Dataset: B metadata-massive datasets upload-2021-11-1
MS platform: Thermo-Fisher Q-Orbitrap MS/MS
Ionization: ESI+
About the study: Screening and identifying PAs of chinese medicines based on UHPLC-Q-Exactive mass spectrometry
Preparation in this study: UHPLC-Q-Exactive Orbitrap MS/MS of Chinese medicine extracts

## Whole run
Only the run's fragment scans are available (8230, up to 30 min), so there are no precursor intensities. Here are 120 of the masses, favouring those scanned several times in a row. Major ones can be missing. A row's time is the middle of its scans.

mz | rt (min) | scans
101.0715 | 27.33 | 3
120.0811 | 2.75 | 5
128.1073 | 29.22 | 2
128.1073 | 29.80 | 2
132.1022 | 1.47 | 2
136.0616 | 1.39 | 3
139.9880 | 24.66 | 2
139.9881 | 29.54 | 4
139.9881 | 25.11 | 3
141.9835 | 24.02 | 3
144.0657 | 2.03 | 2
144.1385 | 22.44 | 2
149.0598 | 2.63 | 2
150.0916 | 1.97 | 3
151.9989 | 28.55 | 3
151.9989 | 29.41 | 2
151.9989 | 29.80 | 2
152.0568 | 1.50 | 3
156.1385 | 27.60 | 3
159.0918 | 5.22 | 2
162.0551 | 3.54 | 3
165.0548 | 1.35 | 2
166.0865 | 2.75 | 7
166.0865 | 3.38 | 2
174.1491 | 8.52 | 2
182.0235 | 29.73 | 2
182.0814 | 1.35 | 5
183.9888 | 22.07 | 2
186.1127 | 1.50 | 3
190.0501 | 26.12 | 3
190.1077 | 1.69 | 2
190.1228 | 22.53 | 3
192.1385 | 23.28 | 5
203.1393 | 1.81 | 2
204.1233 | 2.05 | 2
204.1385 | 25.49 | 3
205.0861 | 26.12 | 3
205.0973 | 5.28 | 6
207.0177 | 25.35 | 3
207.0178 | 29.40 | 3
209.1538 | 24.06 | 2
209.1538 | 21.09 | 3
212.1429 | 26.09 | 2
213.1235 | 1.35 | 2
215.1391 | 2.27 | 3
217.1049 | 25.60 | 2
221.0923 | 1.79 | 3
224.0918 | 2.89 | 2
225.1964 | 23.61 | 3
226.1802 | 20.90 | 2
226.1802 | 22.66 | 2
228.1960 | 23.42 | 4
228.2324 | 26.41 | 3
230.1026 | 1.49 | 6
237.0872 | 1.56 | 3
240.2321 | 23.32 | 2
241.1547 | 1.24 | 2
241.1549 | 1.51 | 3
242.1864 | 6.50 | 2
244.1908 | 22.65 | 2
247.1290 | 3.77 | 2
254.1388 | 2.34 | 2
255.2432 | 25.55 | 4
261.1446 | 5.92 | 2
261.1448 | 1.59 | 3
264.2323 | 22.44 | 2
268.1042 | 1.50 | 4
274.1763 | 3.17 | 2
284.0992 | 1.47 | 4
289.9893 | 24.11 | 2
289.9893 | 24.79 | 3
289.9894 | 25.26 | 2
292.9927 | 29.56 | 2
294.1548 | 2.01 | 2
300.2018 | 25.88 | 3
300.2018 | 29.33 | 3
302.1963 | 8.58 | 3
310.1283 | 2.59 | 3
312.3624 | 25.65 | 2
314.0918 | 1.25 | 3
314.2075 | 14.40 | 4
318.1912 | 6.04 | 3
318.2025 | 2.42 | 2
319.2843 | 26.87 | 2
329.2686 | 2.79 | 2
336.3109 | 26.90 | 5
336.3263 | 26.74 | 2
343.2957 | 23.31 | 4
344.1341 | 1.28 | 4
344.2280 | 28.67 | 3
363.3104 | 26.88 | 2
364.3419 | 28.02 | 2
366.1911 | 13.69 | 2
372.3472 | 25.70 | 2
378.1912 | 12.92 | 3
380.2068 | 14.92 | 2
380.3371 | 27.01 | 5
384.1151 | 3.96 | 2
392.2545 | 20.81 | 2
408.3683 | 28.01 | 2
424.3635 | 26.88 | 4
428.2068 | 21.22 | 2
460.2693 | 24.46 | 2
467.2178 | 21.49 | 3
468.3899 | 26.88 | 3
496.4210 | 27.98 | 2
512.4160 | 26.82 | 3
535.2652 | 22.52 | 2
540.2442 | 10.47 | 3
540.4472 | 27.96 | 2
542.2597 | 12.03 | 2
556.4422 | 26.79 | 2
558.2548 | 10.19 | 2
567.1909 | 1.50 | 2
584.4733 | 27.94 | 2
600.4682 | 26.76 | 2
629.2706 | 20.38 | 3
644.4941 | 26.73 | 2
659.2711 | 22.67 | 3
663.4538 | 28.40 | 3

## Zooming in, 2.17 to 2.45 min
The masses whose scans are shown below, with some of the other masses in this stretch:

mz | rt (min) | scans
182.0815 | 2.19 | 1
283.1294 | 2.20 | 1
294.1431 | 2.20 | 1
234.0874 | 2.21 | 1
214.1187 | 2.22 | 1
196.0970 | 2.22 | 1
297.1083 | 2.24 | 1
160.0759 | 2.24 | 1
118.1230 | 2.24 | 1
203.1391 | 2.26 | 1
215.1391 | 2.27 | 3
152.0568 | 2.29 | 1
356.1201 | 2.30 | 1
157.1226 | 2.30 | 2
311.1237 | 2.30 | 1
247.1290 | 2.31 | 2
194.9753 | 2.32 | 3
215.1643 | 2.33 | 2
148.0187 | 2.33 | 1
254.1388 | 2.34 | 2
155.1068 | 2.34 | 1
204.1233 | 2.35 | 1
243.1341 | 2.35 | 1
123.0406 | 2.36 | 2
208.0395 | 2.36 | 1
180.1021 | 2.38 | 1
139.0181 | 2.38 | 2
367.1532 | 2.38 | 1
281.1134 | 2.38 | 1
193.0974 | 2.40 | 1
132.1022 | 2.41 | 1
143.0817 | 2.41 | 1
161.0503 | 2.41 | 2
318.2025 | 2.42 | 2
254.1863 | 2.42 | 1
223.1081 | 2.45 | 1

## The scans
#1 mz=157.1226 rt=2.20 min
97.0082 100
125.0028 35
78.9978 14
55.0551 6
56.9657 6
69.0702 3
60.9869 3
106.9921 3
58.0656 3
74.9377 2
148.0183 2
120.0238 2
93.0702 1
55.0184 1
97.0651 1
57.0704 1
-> Ion formula probably C9H17O2+. Much of the strong signal is not assigned to this ion.

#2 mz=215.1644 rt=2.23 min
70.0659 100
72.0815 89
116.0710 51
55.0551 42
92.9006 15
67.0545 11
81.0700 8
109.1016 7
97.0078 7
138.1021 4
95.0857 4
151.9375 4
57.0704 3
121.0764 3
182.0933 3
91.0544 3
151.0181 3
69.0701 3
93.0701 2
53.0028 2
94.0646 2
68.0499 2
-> Small ions: 109.1016 C8H13+, 81.0700 C6H9+, 67.0545 C5H7+.

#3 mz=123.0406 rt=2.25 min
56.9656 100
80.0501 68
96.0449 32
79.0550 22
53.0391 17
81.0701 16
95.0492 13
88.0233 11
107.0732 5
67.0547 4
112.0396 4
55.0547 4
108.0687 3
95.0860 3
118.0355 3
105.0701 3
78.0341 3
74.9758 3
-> Small ions: 53.0391 C4H5+.

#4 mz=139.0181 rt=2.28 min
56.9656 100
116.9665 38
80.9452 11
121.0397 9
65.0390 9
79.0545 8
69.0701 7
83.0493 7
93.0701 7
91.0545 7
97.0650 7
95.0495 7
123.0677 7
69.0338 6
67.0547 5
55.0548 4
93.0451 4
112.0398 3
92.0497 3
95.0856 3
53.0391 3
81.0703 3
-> Small ions: 65.0390 C5H5+.

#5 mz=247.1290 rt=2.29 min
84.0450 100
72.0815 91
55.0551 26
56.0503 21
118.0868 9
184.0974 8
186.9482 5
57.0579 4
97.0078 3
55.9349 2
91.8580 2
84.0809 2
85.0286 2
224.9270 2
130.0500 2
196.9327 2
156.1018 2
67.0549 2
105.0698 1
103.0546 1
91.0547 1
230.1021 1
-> [M+H]+ of C10H18N2O5; best candidate, uncertain: gamma-glutamylvaline, CC(C)C(NC(=O)CCC(N)C(=O)O)C(=O)O. Confidence 0.69.
Structure candidates for C10H18N2O5 [M+H]+, most likely first: gamma-glutamylvaline, CC(C)C(NC(=O)CCC(N)C(=O)O)C(=O)O (0.69); 2-amino-5-[[(1S)-1-carboxybutyl]amino]-5-oxopentanoic acid, CCCC(NC(=O)CCC(N)C(=O)O)C(=O)O (0.04); something else (0.27)
Peak assignments: 55.0551 C4H7+; 56.0503 C3H6N+; 72.0815 C4H10N+; 84.0450 C4H6NO+; 118.0868 C5H12NO2+; 184.0974 C9H14NO3+ (loss of CH5NO2)

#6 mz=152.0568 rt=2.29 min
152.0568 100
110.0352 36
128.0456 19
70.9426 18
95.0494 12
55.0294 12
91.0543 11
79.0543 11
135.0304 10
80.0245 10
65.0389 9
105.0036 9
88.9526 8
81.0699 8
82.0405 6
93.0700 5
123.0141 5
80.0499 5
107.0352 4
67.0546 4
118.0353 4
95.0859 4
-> The ion is C5H6N5O+.

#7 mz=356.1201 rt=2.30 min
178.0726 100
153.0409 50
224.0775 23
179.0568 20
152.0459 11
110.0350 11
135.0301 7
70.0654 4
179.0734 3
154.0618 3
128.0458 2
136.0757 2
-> Ion C13H18N5O7+, likely [M+H]+ of C13H17N5O7; structure open. Confidence 0.99. Class: Purine nucleosides.
Peak assignments: 70.0654 C4H8N+; 110.0350 C4H4N3O+; 152.0459 C6H6N3O2+; 153.0409 C5H5N4O2+; 178.0726 C7H8N5O+; 179.0568 C7H7N4O2+

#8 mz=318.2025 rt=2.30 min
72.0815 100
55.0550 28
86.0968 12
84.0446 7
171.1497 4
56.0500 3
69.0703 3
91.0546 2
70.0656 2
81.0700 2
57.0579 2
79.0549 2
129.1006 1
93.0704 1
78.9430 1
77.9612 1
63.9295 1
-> Ion C14H28N3O5+, likely [M+H]+ of C14H27N3O5; structure open. Confidence 0.92. Class: Polypeptides.
Peak assignments: 55.0550 C4H7+; 72.0815 C4H10N+; 84.0446 C4H6NO+; 86.0968 C5H12N+

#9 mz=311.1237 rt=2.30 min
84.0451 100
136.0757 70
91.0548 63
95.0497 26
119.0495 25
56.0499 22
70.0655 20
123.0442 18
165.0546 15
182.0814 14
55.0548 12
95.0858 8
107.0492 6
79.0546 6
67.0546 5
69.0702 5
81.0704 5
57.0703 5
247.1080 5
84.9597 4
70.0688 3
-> Level 3: C14H18N2O6 | [M+H]+ | alpha-Glutamyl-Tyrosine or isomer | OC(=O)CCC(N)C(O)=NC(Cc1ccc(O)cc1)C(=O)O.
Peak assignments: 56.0499 C3H6N+; 84.0451 C4H6NO+; 91.0548 C7H7+; 119.0495 C8H7O+; 123.0442 C7H7O2+; 136.0757 C8H10NO+

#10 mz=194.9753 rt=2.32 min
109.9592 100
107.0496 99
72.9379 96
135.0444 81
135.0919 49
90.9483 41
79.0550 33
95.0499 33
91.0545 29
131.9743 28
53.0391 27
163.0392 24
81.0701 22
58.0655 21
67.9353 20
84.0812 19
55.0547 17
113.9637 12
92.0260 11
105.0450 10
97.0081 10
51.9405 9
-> No annotation.

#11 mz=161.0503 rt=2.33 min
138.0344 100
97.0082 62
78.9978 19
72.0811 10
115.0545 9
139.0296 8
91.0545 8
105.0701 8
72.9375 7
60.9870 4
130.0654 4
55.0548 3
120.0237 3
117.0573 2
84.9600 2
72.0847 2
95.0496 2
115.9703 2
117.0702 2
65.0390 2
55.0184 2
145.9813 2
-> No annotation.

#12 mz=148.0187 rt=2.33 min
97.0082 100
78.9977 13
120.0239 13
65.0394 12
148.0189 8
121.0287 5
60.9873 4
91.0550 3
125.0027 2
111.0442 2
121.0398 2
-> The ion is C11H2N+. Possibly formed in the source.

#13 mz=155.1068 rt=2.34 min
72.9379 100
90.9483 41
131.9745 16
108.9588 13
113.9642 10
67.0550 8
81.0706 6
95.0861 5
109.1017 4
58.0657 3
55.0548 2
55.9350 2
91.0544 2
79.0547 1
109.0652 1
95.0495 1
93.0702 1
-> Ion C9H15O2+, likely [M+H]+ of C9H14O2; structure open. Much of the strong signal is not assigned to this ion.

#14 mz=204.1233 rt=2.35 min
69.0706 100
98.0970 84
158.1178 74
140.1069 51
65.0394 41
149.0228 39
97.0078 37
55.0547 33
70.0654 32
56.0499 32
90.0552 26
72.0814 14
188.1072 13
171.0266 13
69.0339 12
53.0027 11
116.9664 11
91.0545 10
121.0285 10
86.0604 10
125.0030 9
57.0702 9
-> The ion is C9H18NO4+. Confidence 1.00.
Peak assignments: 53.0027 C3HO+; 55.0547 C4H7+; 56.0499 C3H6N+; 57.0702 C4H9+; 65.0394 C5H5+; 69.0339 C4H5O+; 69.0706 C5H9+; 70.0654 C4H8N+; 72.0814 C4H10N+; 86.0604 C4H8NO+; 90.0552 C3H8NO2+; 91.0545 C7H7+; 98.0970 C6H12N+; 140.1069 C8H14NO+ (loss of CH2O2 + H2O); 158.1178 C8H16NO2+ (loss of CH2O2)

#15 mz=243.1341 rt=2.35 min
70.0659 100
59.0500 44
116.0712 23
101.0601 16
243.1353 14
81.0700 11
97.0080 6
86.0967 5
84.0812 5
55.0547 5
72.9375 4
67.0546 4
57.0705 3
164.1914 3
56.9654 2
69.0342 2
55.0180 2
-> The ion is C11H19N2O4+. Confidence 0.98.
Peak assignments: 55.0547 C4H7+; 59.0500 C3H7O+; 70.0659 C4H8N+; 81.0700 C6H9+; 84.0812 C5H10N+; 86.0967 C5H12N+; 101.0601 C5H9O2+; 116.0712 C5H10NO2+; 243.1353 precursor

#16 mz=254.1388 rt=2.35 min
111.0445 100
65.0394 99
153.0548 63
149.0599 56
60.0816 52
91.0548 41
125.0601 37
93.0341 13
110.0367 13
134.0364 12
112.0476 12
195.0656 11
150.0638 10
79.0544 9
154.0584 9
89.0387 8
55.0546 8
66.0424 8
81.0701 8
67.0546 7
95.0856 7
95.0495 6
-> Ion formula probably C13H20NO4+. Confidence 0.68.
Peak assignments: 55.0546 C4H7+; 60.0816 C3H10N+; 65.0394 C5H5+; 67.0546 C5H7+; 79.0544 C6H7+; 81.0701 C6H9+; 89.0387 C7H5+; 91.0548 C7H7+; 93.0341 C6H5O+; 95.0495 C6H7O+; 95.0856 C7H11+; 110.0367 C6H6O2+•; 111.0445 C6H7O2+; 125.0601 C7H9O2+; 134.0364 C8H6O2+•; 149.0599 C9H9O2+; 153.0548 C8H9O3+; 195.0656 C10H11O4+ (loss of C3H9N)

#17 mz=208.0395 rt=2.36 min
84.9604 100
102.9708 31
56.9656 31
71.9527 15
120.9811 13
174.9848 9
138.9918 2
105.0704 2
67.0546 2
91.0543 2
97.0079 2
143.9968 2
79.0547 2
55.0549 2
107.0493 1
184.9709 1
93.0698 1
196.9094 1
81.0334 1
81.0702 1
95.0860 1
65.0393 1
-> Reads as inorganic or metal-containing ion. Confidence 0.80.

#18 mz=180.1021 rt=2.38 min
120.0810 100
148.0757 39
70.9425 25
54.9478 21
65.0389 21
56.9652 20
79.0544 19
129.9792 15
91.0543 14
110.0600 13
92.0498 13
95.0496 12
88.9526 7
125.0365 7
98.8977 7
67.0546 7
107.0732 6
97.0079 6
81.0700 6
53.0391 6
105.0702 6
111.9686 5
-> Ion C10H14NO2+, likely [M+H]+ of C10H13NO2; structure open. Confidence 0.91.
Peak assignments: 53.0391 C4H5+; 65.0389 C5H5+; 67.0546 C5H7+; 79.0544 C6H7+; 81.0700 C6H9+ (loss of C4H5NO2); 91.0543 C7H7+ (loss of C3H7NO2); 92.0498 C6H6N+ (loss of C4H8O2); 95.0496 C6H7O+ (loss of C4H7NO); 105.0702 C8H9+ (loss of C2H5NO2); 110.0600 C6H8NO+ (loss of C4H6O); 120.0810 C8H10N+ (loss of C2H4O2); 148.0757 C9H10NO+ (loss of CH4O)

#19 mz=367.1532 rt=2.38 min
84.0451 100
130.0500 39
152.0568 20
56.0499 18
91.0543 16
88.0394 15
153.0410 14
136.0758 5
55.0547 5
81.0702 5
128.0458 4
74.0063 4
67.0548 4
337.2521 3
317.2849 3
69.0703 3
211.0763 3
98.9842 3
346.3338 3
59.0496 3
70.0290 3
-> Small ions: 136.0758 C8H10NO+, 130.0500 C5H8NO3+, 91.0543 C7H7+, 88.0394 C3H6NO2+, 84.0451 C4H6NO+, 56.0499 C3H6N+, 55.0547 C4H7+. Possible markers: 91.0543 (benzyl or tropylium), 84.0451 (glutamate or glutamine fragment).

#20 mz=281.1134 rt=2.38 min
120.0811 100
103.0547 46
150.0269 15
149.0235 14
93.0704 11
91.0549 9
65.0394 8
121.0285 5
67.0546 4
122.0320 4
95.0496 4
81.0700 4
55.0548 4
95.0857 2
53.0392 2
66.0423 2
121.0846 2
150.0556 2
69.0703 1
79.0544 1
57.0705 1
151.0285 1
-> Ion C13H17N2O5+, likely [M+H]+ of C13H16N2O5; structure open. Confidence 0.94.
Structure candidates for C13H16N2O5 [M+H]+, most likely first: H-phe-asp-oh, NC(Cc1ccccc1)C(=O)NC(CC(=O)O)C(=O)O (0.23); Asp-Phe, NC(CC(=O)O)C(=O)NC(Cc1ccccc1)C(=O)O (0.04); CC(NC(=O)NC(Cc1ccccc1)C(=O)O)C(=O)O (in silico) (0.03); something else (0.70)
Peak assignments: 65.0394 C5H5+; 67.0546 C5H7+; 91.0549 C7H7+; 93.0704 C7H9+; 95.0496 C6H7O+; 103.0547 C8H7+; 120.0811 C8H10N+; 121.0285 C7H5O2+; 149.0235 C8H5O3+

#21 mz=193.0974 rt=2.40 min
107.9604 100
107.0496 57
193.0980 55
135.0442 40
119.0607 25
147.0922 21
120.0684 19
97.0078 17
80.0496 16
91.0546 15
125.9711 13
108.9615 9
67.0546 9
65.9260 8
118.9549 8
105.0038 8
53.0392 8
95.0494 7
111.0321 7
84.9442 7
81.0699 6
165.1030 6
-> Ion formula probably C10H13N2O2+. Confidence 0.61.
Peak assignments: 53.0392 C4H5+; 67.0546 C5H7+; 80.0496 C5H6N+; 81.0699 C6H9+; 91.0546 C7H7+; 95.0494 C6H7O+ (loss of C4H6N2O); 107.0496 C7H7O+ (loss of C3H6N2O); 119.0607 C7H7N2+ (loss of C3H6O2); 120.0684 C7H8N2+•; 135.0442 C8H7O2+ (loss of C2H6N2); 147.0922 C9H11N2+ (loss of CH2O2); 165.1030 C9H13N2O+ (loss of CO); 193.0980 precursor

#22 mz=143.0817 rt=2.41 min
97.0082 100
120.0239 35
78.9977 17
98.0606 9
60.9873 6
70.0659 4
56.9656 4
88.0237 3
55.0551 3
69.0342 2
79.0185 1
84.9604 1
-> Ion formula probably C6H11N2O2+. Much of the strong signal is not assigned to this ion.

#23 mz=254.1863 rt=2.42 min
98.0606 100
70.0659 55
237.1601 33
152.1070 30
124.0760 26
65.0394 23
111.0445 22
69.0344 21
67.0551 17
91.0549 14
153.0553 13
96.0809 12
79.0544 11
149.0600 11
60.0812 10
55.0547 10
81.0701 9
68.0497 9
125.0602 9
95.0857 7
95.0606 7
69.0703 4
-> Ion C13H24N3O2+, likely [M+NH4]+ of C13H20N2O2; structure open. Confidence 0.78.
Peak assignments: 55.0547 C4H7+; 60.0812 C3H10N+; 65.0394 C5H5+; 67.0551 C5H7+; 68.0497 C4H6N+; 69.0344 C4H5O+; 69.0703 C5H9+; 70.0659 C4H8N+; 79.0544 C6H7+; 81.0701 C6H9+; 91.0549 C7H7+; 95.0606 C5H7N2+; 95.0857 C7H11+; 96.0809 C6H10N+; 98.0606 C5H8NO+; 111.0445 C6H7O2+; 124.0760 C7H10NO+; 125.0602 C7H9O2+; 152.1070 C9H14NO+; 237.1601 C13H21N2O2+ (loss of NH3)

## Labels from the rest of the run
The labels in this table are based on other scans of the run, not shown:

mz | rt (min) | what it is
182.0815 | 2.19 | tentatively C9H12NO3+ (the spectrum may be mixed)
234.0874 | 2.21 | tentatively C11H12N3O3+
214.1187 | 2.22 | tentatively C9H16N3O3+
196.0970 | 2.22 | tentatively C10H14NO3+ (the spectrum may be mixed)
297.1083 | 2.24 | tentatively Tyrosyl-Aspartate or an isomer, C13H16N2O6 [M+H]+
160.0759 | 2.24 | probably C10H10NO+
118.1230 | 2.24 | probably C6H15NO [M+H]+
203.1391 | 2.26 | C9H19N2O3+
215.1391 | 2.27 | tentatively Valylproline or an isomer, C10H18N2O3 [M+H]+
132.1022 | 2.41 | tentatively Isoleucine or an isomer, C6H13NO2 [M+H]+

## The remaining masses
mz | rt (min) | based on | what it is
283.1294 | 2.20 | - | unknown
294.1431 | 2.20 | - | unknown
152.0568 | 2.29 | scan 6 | probably C5H6N5O+
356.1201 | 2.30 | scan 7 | probably C13H17N5O7 [M+H]+
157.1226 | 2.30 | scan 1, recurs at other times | tentatively C9H17O2+ (the spectrum may be mixed) (perhaps background, or a peak's tail)
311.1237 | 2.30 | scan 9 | tentatively alpha-Glutamyl-Tyrosine or an isomer, C14H18N2O6 [M+H]+
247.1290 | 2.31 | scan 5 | tentatively gamma-glutamylvaline, C10H18N2O5 [M+H]+
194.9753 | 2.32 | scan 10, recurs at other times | unknown (perhaps background, or a peak's tail)
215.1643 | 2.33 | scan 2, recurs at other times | unknown (perhaps background, or a peak's tail)
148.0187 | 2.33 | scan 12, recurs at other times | probably C11H2N+ (perhaps background, or a peak's tail)
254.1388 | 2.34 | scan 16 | tentatively C13H20NO4+
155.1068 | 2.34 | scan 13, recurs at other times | probably C9H14O2 [M+H]+ (the spectrum may be mixed) (perhaps background, or a peak's tail)
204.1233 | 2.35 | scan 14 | C9H18NO4+
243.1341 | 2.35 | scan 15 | C11H19N2O4+
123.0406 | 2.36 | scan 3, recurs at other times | unknown (perhaps background, or a peak's tail)
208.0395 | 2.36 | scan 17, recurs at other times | probably an inorganic or metal-containing ion (perhaps background, or a peak's tail)
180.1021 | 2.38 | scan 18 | probably C10H13NO2 [M+H]+
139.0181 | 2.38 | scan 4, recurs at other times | unknown (perhaps background, or a peak's tail)
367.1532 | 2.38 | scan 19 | unknown
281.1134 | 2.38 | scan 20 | probably C13H16N2O5 [M+H]+
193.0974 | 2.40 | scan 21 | tentatively C10H13N2O2+
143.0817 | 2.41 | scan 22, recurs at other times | tentatively C6H11N2O2+ (the spectrum may be mixed) (perhaps background, or a peak's tail)
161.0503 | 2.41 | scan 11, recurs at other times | unknown (perhaps background, or a peak's tail)
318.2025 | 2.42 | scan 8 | probably C14H27N3O5 [M+H]+
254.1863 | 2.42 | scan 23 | probably C13H20N2O2 [M+NH4]+
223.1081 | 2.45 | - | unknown